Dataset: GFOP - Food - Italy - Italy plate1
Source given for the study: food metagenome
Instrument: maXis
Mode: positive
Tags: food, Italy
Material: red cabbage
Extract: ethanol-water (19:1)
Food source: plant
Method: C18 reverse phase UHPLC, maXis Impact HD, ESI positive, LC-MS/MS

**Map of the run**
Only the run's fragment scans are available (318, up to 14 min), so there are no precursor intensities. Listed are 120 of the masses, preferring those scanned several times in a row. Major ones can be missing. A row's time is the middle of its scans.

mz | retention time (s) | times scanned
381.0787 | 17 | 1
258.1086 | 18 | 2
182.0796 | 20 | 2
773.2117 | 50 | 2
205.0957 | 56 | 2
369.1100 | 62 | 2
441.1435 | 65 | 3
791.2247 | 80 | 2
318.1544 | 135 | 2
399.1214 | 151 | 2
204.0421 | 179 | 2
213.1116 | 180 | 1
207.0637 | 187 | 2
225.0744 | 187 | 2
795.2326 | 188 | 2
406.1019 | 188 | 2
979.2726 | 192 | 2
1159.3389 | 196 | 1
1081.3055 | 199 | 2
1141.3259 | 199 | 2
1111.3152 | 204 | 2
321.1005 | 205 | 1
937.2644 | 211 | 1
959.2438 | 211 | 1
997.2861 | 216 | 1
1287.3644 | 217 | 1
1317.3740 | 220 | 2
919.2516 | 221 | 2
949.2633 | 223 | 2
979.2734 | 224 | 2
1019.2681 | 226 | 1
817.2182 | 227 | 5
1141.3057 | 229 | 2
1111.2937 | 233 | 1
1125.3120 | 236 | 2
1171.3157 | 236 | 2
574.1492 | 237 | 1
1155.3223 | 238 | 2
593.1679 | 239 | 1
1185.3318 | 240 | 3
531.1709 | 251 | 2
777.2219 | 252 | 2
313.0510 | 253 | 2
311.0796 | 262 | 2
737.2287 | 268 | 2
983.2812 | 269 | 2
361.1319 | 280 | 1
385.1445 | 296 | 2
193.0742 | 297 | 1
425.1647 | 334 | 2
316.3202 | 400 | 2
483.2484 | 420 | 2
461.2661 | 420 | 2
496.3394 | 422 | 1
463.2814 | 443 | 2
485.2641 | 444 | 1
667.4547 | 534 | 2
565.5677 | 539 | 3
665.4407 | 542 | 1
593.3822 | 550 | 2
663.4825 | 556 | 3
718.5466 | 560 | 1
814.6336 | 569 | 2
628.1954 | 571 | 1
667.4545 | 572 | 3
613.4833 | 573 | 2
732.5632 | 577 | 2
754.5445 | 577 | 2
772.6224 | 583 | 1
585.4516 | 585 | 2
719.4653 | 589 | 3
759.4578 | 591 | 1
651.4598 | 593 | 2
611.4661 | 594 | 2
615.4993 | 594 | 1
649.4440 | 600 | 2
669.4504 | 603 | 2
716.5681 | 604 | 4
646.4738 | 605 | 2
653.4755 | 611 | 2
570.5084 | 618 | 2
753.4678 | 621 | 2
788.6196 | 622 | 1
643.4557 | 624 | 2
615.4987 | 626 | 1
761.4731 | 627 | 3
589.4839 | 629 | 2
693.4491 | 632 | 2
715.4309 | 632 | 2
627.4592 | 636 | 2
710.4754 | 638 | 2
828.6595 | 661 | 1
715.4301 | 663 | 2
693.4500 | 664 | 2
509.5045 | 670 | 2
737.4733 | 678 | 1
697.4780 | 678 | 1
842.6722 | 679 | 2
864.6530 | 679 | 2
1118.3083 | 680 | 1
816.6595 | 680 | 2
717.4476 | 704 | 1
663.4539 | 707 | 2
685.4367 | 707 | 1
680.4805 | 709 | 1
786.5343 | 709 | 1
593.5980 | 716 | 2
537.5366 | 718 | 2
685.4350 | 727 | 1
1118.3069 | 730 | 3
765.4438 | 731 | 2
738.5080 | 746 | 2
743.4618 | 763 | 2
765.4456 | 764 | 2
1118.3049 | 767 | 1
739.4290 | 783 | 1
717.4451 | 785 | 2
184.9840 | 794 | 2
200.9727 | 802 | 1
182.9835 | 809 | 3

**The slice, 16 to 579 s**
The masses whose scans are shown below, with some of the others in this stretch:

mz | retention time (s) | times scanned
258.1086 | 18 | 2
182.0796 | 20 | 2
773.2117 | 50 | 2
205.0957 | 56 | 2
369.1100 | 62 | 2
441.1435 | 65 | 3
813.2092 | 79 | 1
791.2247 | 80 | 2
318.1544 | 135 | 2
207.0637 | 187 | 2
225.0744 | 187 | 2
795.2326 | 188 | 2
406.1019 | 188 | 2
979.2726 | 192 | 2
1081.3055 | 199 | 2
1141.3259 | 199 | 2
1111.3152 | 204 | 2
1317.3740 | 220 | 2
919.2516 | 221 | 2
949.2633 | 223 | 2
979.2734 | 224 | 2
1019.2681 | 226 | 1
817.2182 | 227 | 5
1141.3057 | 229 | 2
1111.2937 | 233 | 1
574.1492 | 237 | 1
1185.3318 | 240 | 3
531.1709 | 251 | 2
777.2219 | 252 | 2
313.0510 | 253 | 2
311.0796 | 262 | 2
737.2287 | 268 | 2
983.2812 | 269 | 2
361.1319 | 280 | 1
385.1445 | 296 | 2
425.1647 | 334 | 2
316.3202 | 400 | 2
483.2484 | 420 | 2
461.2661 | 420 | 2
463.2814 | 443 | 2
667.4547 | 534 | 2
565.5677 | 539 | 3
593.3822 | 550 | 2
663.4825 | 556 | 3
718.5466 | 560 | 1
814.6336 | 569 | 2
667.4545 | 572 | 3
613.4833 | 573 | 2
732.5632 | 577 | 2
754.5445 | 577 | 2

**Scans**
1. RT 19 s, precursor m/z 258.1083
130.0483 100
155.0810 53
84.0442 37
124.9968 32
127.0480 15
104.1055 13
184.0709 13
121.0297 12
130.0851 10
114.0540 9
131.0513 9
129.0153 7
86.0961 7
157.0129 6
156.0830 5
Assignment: Tentative composition C8H21NO6P+.
Annotated peaks: 184.0709 = C5H15NO4P+ loss of C3H6O2; 155.0810 = C5H16O3P+; 130.0851 = C6H12NO2+; 130.0483 = C5H8NO3+; 124.9968 = C2H6O4P+; 114.0540 = C5H8NO2+; 104.1055 = C5H14NO+; 86.0961 = C5H12N+; 84.0442 = C4H6NO+

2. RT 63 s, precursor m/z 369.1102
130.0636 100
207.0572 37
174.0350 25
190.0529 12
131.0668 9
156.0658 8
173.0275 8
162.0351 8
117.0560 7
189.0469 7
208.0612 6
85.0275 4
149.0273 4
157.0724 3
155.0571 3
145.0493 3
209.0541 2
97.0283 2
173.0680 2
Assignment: Likely 3-Indolylmethyldesulfoglucosinolate, OCC1OC(SC(Cc2c[nH]c3ccccc23)=NO)C(O)C(O)C1O (C16H20N2O6S, [M+H]+).
Ranked candidates for C16H20N2O6S [M+H]+: 0.76 3-Indolylmethyldesulfoglucosinolate, OCC1OC(SC(Cc2c[nH]c3ccccc23)=NO)C(O)C(O)C1O; 0.24 other
Annotated peaks: 207.0572 = C10H11N2OS+ (*SC(Cc1c[nH]c2ccccc12)=NO); 190.0529 = C7H12NO3S+; 189.0469 = C10H9N2S+; 174.0350 = C10H8NS+; 162.0351 = C9H8NS+; 156.0658 = C7H10NO3+; 130.0636 = C9H8N+ indolylmethyl (quinolinium); 85.0275 = C4H5O2+

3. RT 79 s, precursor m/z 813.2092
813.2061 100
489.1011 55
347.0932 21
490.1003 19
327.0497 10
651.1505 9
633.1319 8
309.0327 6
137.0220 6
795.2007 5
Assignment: Neutral losses: C6H10O5 to 651.1505, C12H20O10 to 489.1011. No formula scored well. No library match.

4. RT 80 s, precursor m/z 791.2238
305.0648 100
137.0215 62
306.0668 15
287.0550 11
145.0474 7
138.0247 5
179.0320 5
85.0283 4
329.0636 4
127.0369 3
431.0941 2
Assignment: Tentative composition C33H43O22+. Another ion of the same compound would help confirm this.
Annotated peaks: 305.0648 = C15H13O7+; 179.0320 = C9H7O4+; 145.0474 = C6H9O4+; 137.0215 = C7H5O3+; 85.0283 = C4H5O2+

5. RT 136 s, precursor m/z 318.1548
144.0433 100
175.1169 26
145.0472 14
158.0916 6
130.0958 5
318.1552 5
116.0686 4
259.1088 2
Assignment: [M+H]+ of C15H19N5O3; best candidate, uncertain: N-(1H-indolyl-3-carbonyl)-arginine (2), N=C(N)NCCCC(NC(=O)c1c[nH]c2ccccc12)C(=O)O.
Ranked candidates for C15H19N5O3 [M+H]+: 0.55 N-(1H-indolyl-3-carbonyl)-arginine (2), N=C(N)NCCCC(NC(=O)c1c[nH]c2ccccc12)C(=O)O; 0.45 other
Annotated peaks: 318.1552 = C15H20N5O3+ (precursor); 175.1169 = C6H15N4O2+; 158.0916 = C6H12N3O2+; 144.0433 = C9H6NO+; 130.0958 = C5H12N3O+; 116.0686 = C5H10NO2+

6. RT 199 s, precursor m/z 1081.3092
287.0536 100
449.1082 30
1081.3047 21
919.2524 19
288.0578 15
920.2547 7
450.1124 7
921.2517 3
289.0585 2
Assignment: Tentative composition C48H57O28+.
Annotated peaks: 1081.3047 = C48H57O28+ (precursor); 287.0536 = C15H11O6+

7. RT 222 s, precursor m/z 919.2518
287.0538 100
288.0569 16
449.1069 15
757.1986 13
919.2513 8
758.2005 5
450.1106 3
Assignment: Tentatively COc1cc(C=CC(=O)OCC2OC(Oc3cc4c(OC5OC(CO)C(O)C(O)C5O)cc(O)cc4[o+]c3-c3ccc(O)c(O)c3)C(OC3OCC(O)C(O)C3O)C(O)C2O)ccc1O or a related isomer (C42H47O23, [M]+). Likely class: Flavonoids.
Ranked candidates for C42H47O23 [M]+: 0.14 COc1cc(C=CC(=O)OCC2OC(Oc3cc4c(OC5OC(CO)C(O)C(O)C5O)cc(O)cc4[o+]c3-c3ccc(O)c(O)c3)C(OC3OCC(O)C(O)C3O)C(O)C2O)ccc1O; 0.08 COc1cc(C=CC(=O)OCC2OC(OCC3OC(Oc4cc5c(O)cc(O)cc5[o+]c4-c4ccc(O)c(O)c4)C(OCC4OC(O)C(O)C4O)C(O)C3O)C(O)C(O)C2O)ccc1O; 0.07 Cyanidin 3-xylosyl(feruloylglucosyl)galactoside, COc1cc(C=CC(=O)OCC2OC(OCC3OC(Oc4cc5c(O)cc(O)cc5[o+]c4-c4ccc(O)c(O)c4)C(OC4OCC(O)C(O)C4O)C(O)C3O)C(O)C(O)C2O)ccc1O; 0.71 other
Annotated peaks: 919.2513 = C42H47O23+ (precursor); 287.0538 = C15H11O6+

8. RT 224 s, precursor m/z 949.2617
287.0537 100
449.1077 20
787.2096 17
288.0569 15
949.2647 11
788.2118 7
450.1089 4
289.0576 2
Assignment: Ion C43H49O24+, likely [M]+ of C43H49O24; structure open.
Ranked candidates for C43H49O24 [M]+: 0.17 COc1cc(C=CC(=O)OCC2OC(OC3C(Oc4cc5c(OC6OC(CO)C(O)C(O)C6O)cc(O)cc5[o+]c4-c4ccc(O)c(O)c4)OC(CO)C(O)C3O)C(O)C(O)C2O)ccc1O; 0.10 Cyanidin 3-(6''-ferulylsophoroside)-5-glucoside, COc1cc(C=CC(=O)OCC2OC(Oc3cc4c(OC5OC(CO)C(O)C(O)C5O)cc(O)cc4[o+]c3-c3ccc(O)c(O)c3)C(OC3OC(CO)C(O)C(O)C3O)C(O)C2O)ccc1O; 0.04 COc1cc(C=CC(=O)OCC2OC(Oc3cc4c(OC5OC(CO)C(O)C(O)C5O)cc(O)cc4[o+]c3-c3ccc(O)c(O)c3)C(OC3OCC(O)C(O)C3O)C(O)C2O)cc(OC)c1O; 0.04 COc1cc(C=CC(=O)OC2C(OC3C(Oc4cc5c(OC6OC(CO)C(O)C(O)C6O)cc(O)cc5[o+]c4-c4ccc(O)c(O)c4)OC(CO)C(O)C3O)OC(CO)C(O)C2O)ccc1O; 0.65 other
Annotated peaks: 287.0537 = C15H11O6+

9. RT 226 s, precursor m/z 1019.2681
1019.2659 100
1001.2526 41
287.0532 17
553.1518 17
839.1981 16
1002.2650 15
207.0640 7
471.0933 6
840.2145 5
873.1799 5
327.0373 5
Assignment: Neutral losses: H2O to 1001.2526, C6H12O6 to 839.1981. No formula scored well. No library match.

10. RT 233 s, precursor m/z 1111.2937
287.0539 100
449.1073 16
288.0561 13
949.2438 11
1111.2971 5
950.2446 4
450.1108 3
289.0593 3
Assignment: Tentative composition C52H55O27+. Another ion of the same compound would help confirm this.
Annotated peaks: 287.0539 = C15H11O6+

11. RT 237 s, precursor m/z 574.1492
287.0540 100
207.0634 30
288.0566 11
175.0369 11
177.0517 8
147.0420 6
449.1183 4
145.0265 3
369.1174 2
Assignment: Tentative formulas, best first: C34H24NO8+, score 0.15. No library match.

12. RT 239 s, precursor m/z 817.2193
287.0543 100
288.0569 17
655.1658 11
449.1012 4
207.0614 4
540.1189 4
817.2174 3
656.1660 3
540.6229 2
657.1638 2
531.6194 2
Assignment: Ion C38H41O20+, likely [M]+ of C38H41O20; structure open.
Ranked candidates for C38H41O20 [M]+: 0.12 COc1cc(C=CC(=O)OCC2OC(Oc3cc4c(OC5OC(CO)C(O)C(O)C5O)cc(O)cc4[o+]c3-c3ccc(O)c(O)c3)C(O)C(O)C2O)cc(OC)c1O; 0.04 COc1cc(C=CC(=O)OCC2OC(Oc3cc(O)cc4[o+]c(-c5ccc(O)c(O)c5)c(OC5OC(CO)C(O)C(O)C5O)cc34)C(O)C(O)C2O)cc(OC)c1O (in silico); 0.84 other
Annotated peaks: 817.2174 = C38H41O20+ (precursor); 287.0543 = C15H11O6+; 207.0614 = C11H11O4+

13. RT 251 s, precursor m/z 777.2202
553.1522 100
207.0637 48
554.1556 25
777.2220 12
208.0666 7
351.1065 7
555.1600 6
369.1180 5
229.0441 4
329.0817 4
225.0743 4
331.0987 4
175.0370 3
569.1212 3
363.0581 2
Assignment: Composition C34H42NaO19+; not identified further.

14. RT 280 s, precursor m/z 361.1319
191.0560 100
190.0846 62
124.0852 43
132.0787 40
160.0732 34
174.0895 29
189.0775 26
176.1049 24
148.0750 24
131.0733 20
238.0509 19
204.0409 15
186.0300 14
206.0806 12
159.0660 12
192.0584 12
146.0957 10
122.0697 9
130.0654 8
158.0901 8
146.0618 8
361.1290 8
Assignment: Ion C17H21N4O3S+, likely [M+H]+ of C17H20N4O3S; structure open.
Ranked candidates for C17H20N4O3S [M+H]+: 0.15 Cc1cc(C)nc(NS(=O)(=O)c2ccc3c(c2)C(C)(C)CC(=O)N3)n1 (in silico); 0.04 CC(=O)C=C(C)Nc1ccc(S(=O)(=O)Nc2nc(C)cc(C)n2)cc1; 0.81 other
Annotated peaks: 361.1290 = C17H21N4O3S+ (precursor); 238.0509 = C11H12NO3S+; 190.0846 = C11H12NO2+; 176.1049 = C11H14NO+; 174.0895 = C11H12NO+; 160.0732 = C10H10NO+; 159.0660 = C8H7N4+; 158.0901 = C6H12N3O2+; 148.0750 = C9H10NO+; 146.0957 = C10H12N+; 146.0618 = C6H12NOS+; 132.0787 = C9H10N+; 124.0852 = C6H10N3+; 122.0697 = C6H8N3+

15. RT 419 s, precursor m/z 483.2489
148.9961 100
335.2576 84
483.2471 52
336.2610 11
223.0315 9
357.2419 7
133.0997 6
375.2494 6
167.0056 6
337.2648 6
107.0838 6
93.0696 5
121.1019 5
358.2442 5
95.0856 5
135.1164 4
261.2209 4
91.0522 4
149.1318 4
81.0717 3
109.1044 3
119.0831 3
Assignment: Ion C23H41NaO7P+, likely [M+Na]+ of C23H41O7P; structure open.
Ranked candidates for C23H41O7P [M+Na]+: 0.43 CCC=CCC=CCC=CCCCCCCCC(=O)OCC(O)COP(=O)(O)OCC; 0.03 CCC=CCC=CCC=CCCCCCCCC(=O)OC(CO)COP(=O)(O)OCC (in silico); 0.54 other
Annotated peaks: 483.2471 = C23H41NaO7P+ (precursor); 335.2576 = C21H35O3+; 223.0315 = C5H13NaO6P+; 167.0056 = C2H9NaO5P+; 148.9961 = C2H7NaO4P+; 133.0997 = C10H13+; 121.1019 = C9H13+; 95.0856 = C7H11+; 93.0696 = C7H9+

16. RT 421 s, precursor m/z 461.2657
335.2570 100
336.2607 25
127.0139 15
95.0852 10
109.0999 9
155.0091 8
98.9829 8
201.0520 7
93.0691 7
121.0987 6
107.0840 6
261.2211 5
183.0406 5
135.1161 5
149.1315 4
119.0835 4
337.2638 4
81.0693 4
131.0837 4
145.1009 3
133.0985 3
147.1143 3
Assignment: Comes out with scan 15, and together they fit one molecule, C23H41O7P, as [M+Na]+ there and [M+H]+ here. That would make the ion C23H42O7P+.
Ranked candidates for C23H41O7P [M+H]+: 0.44 CCC=CCC=CCC=CCCCCCCCC(=O)OCC(O)COP(=O)(O)OCC; 0.04 CCC=CCC=CCC=CCCCCCCCC(=O)OC(CO)COP(=O)(O)OCC (in silico); 0.52 other
Annotated peaks: 335.2570 = C21H35O3+; 261.2211 = C18H29O+; 155.0091 = C3H8O5P+; 149.1315 = C11H17+; 135.1161 = C10H15+; 127.0139 = C2H8O4P+; 121.0987 = C9H13+; 109.0999 = C8H13+; 107.0840 = C8H11+; 98.9829 = H4O4P+; 95.0852 = C7H11+; 93.0691 = C7H9+

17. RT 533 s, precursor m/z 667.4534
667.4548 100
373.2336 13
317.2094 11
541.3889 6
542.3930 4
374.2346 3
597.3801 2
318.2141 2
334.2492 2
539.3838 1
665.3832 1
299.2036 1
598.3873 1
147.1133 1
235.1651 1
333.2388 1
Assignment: Ion C39H64NaO7+, likely [M+Na]+ of C39H64O7; structure open.
Ranked candidates for C39H64O7 [M+Na]+: 0.42 DG(9D3/9D3/0:0), CCCc1oc(CCCCCCCCC(=O)OCC(CO)OC(=O)CCCCCCCCc2oc(CCC)c(C)c2C)c(C)c1C; 0.58 other
Annotated peaks: 667.4548 = C39H64NaO7+ (precursor); 541.3889 = C34H53O5+

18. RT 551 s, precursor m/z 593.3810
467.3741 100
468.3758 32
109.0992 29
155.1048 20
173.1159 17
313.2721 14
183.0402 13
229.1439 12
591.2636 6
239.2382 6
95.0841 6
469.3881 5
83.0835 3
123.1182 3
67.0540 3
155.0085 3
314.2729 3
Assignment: Ion C30H58O9P+, likely [M+H]+ of C30H57O9P; structure open.
Ranked candidates for C30H57O9P [M+H]+: 0.20 CCCCCCCCCCCCCCCC(=O)OCC(COP(=O)(O)OCC)OC(=O)CCCCCCCC=O (in silico); 0.80 other
Annotated peaks: 469.3881 = C28H53O5+; 467.3741 = C28H51O5+; 313.2721 = C19H37O3+; 229.1439 = C12H21O4+; 173.1159 = C9H17O3+; 155.1048 = C9H15O2+; 109.0992 = C8H13+; 95.0841 = C7H11+

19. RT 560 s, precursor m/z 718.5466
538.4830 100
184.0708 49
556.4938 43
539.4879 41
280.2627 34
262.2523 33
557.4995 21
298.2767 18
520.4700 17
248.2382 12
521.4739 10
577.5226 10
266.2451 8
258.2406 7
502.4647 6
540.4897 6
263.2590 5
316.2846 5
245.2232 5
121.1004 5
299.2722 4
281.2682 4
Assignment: Neutral losses: C6H10O5 to 556.4938, C6H12O6 to 538.4830. No formula scored well. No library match.

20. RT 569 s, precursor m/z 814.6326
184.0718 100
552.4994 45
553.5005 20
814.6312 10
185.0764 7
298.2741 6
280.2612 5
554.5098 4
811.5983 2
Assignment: [M+H]+ of PC 38:2, C46H88NO8P (rule-based lipid annotation).
Annotated peaks: 814.6312 = C46H89NO8P+ (precursor); 298.2741 = C18H36NO2+; 280.2612 = C18H34NO+

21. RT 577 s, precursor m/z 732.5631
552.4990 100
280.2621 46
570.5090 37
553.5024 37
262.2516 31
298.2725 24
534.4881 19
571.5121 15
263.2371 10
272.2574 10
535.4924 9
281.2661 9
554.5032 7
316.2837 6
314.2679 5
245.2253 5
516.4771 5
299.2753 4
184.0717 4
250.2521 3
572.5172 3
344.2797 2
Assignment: Ion C40H78NO10+, likely [M+H]+ of C40H77NO10; structure open.
Annotated peaks: 570.5090 = C34H68NO5+; 552.4990 = C34H66NO4+; 534.4881 = C34H64NO3+; 316.2837 = C18H38NO3+; 314.2679 = C18H36NO3+; 298.2725 = C18H36NO2+; 280.2621 = C18H34NO+; 272.2574 = C16H34NO2+; 263.2371 = C18H31O+; 262.2516 = C18H32N+; 245.2253 = C18H29+

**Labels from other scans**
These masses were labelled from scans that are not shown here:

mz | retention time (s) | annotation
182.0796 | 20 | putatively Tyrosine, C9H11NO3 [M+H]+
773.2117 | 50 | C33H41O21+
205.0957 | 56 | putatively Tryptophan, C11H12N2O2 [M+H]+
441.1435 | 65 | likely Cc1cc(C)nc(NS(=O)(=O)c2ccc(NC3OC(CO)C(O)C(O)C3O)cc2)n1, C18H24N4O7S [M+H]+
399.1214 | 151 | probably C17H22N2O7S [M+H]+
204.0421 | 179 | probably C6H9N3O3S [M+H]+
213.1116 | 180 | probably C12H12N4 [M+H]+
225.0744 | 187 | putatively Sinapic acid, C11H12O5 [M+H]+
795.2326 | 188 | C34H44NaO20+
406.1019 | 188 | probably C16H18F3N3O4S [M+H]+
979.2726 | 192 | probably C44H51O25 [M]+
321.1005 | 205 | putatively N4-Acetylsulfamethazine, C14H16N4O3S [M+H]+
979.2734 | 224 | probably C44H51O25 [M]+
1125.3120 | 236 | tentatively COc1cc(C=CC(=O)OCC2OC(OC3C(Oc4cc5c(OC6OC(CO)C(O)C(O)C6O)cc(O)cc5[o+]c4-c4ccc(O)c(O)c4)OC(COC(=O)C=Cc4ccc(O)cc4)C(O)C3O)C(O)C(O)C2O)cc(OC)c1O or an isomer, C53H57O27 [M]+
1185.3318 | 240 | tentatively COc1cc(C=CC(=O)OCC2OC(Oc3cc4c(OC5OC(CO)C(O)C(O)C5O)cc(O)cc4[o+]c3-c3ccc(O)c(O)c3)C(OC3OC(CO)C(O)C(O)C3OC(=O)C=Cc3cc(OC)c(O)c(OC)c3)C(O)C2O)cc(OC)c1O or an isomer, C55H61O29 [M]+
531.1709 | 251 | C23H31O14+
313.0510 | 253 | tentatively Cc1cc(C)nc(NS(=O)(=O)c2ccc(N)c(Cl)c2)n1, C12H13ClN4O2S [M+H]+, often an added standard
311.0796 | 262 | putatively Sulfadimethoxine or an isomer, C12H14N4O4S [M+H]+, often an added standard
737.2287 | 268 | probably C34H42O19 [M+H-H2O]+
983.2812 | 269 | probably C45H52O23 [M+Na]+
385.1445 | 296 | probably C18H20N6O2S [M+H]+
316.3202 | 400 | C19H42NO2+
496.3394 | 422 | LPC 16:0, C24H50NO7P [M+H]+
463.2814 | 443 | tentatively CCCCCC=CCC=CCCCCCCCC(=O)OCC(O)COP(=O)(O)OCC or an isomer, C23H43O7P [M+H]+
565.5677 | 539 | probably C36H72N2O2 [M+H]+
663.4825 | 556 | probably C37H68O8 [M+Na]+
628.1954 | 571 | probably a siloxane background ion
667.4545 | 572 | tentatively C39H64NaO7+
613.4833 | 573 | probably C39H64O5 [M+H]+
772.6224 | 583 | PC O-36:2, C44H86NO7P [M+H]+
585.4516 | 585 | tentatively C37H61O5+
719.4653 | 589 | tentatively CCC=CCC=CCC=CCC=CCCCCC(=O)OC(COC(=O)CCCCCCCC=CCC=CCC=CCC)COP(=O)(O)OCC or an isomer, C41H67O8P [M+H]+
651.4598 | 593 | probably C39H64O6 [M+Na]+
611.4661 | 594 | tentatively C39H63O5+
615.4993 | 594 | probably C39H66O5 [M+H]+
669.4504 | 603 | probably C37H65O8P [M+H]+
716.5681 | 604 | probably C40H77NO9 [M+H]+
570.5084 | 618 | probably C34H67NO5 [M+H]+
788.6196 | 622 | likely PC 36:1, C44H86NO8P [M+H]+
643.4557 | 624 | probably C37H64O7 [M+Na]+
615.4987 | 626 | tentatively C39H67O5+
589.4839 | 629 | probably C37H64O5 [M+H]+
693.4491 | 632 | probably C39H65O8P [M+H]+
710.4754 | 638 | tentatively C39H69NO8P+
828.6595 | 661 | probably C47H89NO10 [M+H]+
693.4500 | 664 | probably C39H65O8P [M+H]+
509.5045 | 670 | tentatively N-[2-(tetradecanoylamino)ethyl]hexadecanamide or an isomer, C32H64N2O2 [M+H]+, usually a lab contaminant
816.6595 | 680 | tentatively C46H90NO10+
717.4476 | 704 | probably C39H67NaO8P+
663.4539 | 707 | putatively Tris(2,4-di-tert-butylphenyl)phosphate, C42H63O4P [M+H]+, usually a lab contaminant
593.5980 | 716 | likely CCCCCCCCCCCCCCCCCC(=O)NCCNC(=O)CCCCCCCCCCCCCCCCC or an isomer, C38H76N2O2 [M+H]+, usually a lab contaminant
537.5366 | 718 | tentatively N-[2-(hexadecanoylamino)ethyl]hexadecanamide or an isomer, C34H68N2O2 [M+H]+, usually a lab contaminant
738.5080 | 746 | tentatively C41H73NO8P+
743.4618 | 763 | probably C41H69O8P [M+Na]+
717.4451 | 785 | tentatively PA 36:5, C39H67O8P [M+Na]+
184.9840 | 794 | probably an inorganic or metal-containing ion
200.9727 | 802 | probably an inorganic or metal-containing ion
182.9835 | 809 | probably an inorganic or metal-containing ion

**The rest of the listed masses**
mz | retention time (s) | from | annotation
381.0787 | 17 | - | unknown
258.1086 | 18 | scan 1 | tentatively C8H21NO6P+
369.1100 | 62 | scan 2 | likely 3-Indolylmethyldesulfoglucosinolate, C16H20N2O6S [M+H]+
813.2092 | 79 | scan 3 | unknown
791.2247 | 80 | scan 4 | tentatively C33H43O22+
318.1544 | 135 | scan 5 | tentatively N-(1H-indolyl-3-carbonyl)-arginine (2), C15H19N5O3 [M+H]+
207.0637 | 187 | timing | probably [M+H-H2O]+ of the molecule that gives 225.0744 (putatively Sinapic acid)
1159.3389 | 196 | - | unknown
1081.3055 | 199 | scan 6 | tentatively C48H57O28+
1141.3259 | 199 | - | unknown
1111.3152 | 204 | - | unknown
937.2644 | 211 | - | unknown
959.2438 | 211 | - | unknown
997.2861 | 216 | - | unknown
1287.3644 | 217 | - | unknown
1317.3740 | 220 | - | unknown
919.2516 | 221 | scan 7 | tentatively COc1cc(C=CC(=O)OCC2OC(Oc3cc4c(OC5OC(CO)C(O)C(O)C5O)cc(O)cc4[o+]c3-c3ccc(O)c(O)c3)C(OC3OCC(O)C(O)C3O)C(O)C2O)ccc1O or an isomer, C42H47O23 [M]+
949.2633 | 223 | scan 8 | probably C43H49O24 [M]+
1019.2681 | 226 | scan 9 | unknown
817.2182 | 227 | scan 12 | probably C38H41O20 [M]+
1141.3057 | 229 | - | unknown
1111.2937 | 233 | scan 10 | tentatively C52H55O27+
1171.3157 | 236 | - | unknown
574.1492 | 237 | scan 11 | unknown
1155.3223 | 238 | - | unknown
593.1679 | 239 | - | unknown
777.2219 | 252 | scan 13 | probably C34H42NaO19+
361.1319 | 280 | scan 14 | probably C17H20N4O3S [M+H]+
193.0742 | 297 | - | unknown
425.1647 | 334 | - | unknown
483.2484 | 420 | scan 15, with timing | probably [M+Na]+ of the molecule that gives 461.2661 (C23H41O7P)
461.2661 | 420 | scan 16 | probably C23H41O7P [M+H]+
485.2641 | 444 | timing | probably [M+Na]+ of the molecule that gives 463.2814 (tentatively CCCCCC=CCC=CCCCCCCCC(=O)OCC(O)COP(=O)(O)OCC or an isomer)
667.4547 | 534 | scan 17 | probably C39H64O7 [M+Na]+
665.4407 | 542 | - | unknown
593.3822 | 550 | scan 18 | probably C30H57O9P [M+H]+
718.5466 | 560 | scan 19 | unknown
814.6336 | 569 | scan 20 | PC 38:2, C46H88NO8P [M+H]+
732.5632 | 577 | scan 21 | probably C40H77NO10 [M+H]+
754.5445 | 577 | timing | probably [M+Na]+ of the molecule that gives 732.5632 (C40H77NO10)
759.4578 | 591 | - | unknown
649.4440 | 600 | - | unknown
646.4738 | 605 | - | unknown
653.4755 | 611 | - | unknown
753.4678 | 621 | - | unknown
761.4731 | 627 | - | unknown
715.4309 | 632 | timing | probably [M+Na]+ of the molecule that gives 693.4491 (C39H65O8P)
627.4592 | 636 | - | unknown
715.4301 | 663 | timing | probably [M+Na]+ of the molecule that gives 693.4500 (C39H65O8P)
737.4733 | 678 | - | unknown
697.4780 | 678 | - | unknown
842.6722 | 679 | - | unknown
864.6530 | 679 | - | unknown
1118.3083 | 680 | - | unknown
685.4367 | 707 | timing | probably [M+Na]+ of the molecule that gives 663.4539 (putatively Tris(2,4-di-tert-butylphenyl)phosphate), usually a lab contaminant
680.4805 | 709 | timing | probably [M+NH4]+ of the molecule that gives 663.4539 (putatively Tris(2,4-di-tert-butylphenyl)phosphate), usually a lab contaminant
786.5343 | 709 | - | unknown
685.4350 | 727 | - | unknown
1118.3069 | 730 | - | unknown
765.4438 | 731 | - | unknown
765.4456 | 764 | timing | probably [M+2Na-H]+ of the molecule that gives 743.4618 (C41H69O8P)
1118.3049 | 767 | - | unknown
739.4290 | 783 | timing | probably [M+2Na-H]+ of the molecule that gives 717.4451 (tentatively PA 36:5)

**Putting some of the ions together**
- At 187 s, 2 masses probably come from one molecule, putatively Sinapic acid (C11H12O5): 225.0744 [M+H]+ and 207.0637 [M+H-H2O]+.
- At 420 s, 2 masses probably come from one molecule, C23H41O7P: 461.2661 [M+H]+ and 483.2484 [M+Na]+.
- At 443 s, 2 masses probably come from one molecule, tentatively CCCCCC=CCC=CCCCCCCCC(=O)OCC(O)COP(=O)(O)OCC or an isomer (C23H43O7P): 463.2814 [M+H]+ and 485.2641 [M+Na]+.
- At 577 s, 2 masses probably come from one molecule, C40H77NO10: 732.5632 [M+H]+ and 754.5445 [M+Na]+.
- At 632 s, 2 masses probably come from one molecule, C39H65O8P: 693.4491 [M+H]+ and 715.4309 [M+Na]+.
- At 664 s, 2 masses probably come from one molecule, C39H65O8P: 693.4500 [M+H]+ and 715.4301 [M+Na]+.
- At 707 s, 3 masses probably come from one molecule, putatively Tris(2,4-di-tert-butylphenyl)phosphate (C42H63O4P), usually a lab contaminant: 663.4539 [M+H]+, 685.4367 [M+Na]+ and 680.4805 [M+NH4]+.
- At 763 s, 2 masses probably come from one molecule, C41H69O8P: 743.4618 [M+Na]+ and 765.4456 [M+2Na-H]+.
- At 785 s, 2 masses probably come from one molecule, tentatively PA 36:5 (C39H67O8P): 717.4451 [M+Na]+ and 739.4290 [M+2Na-H]+.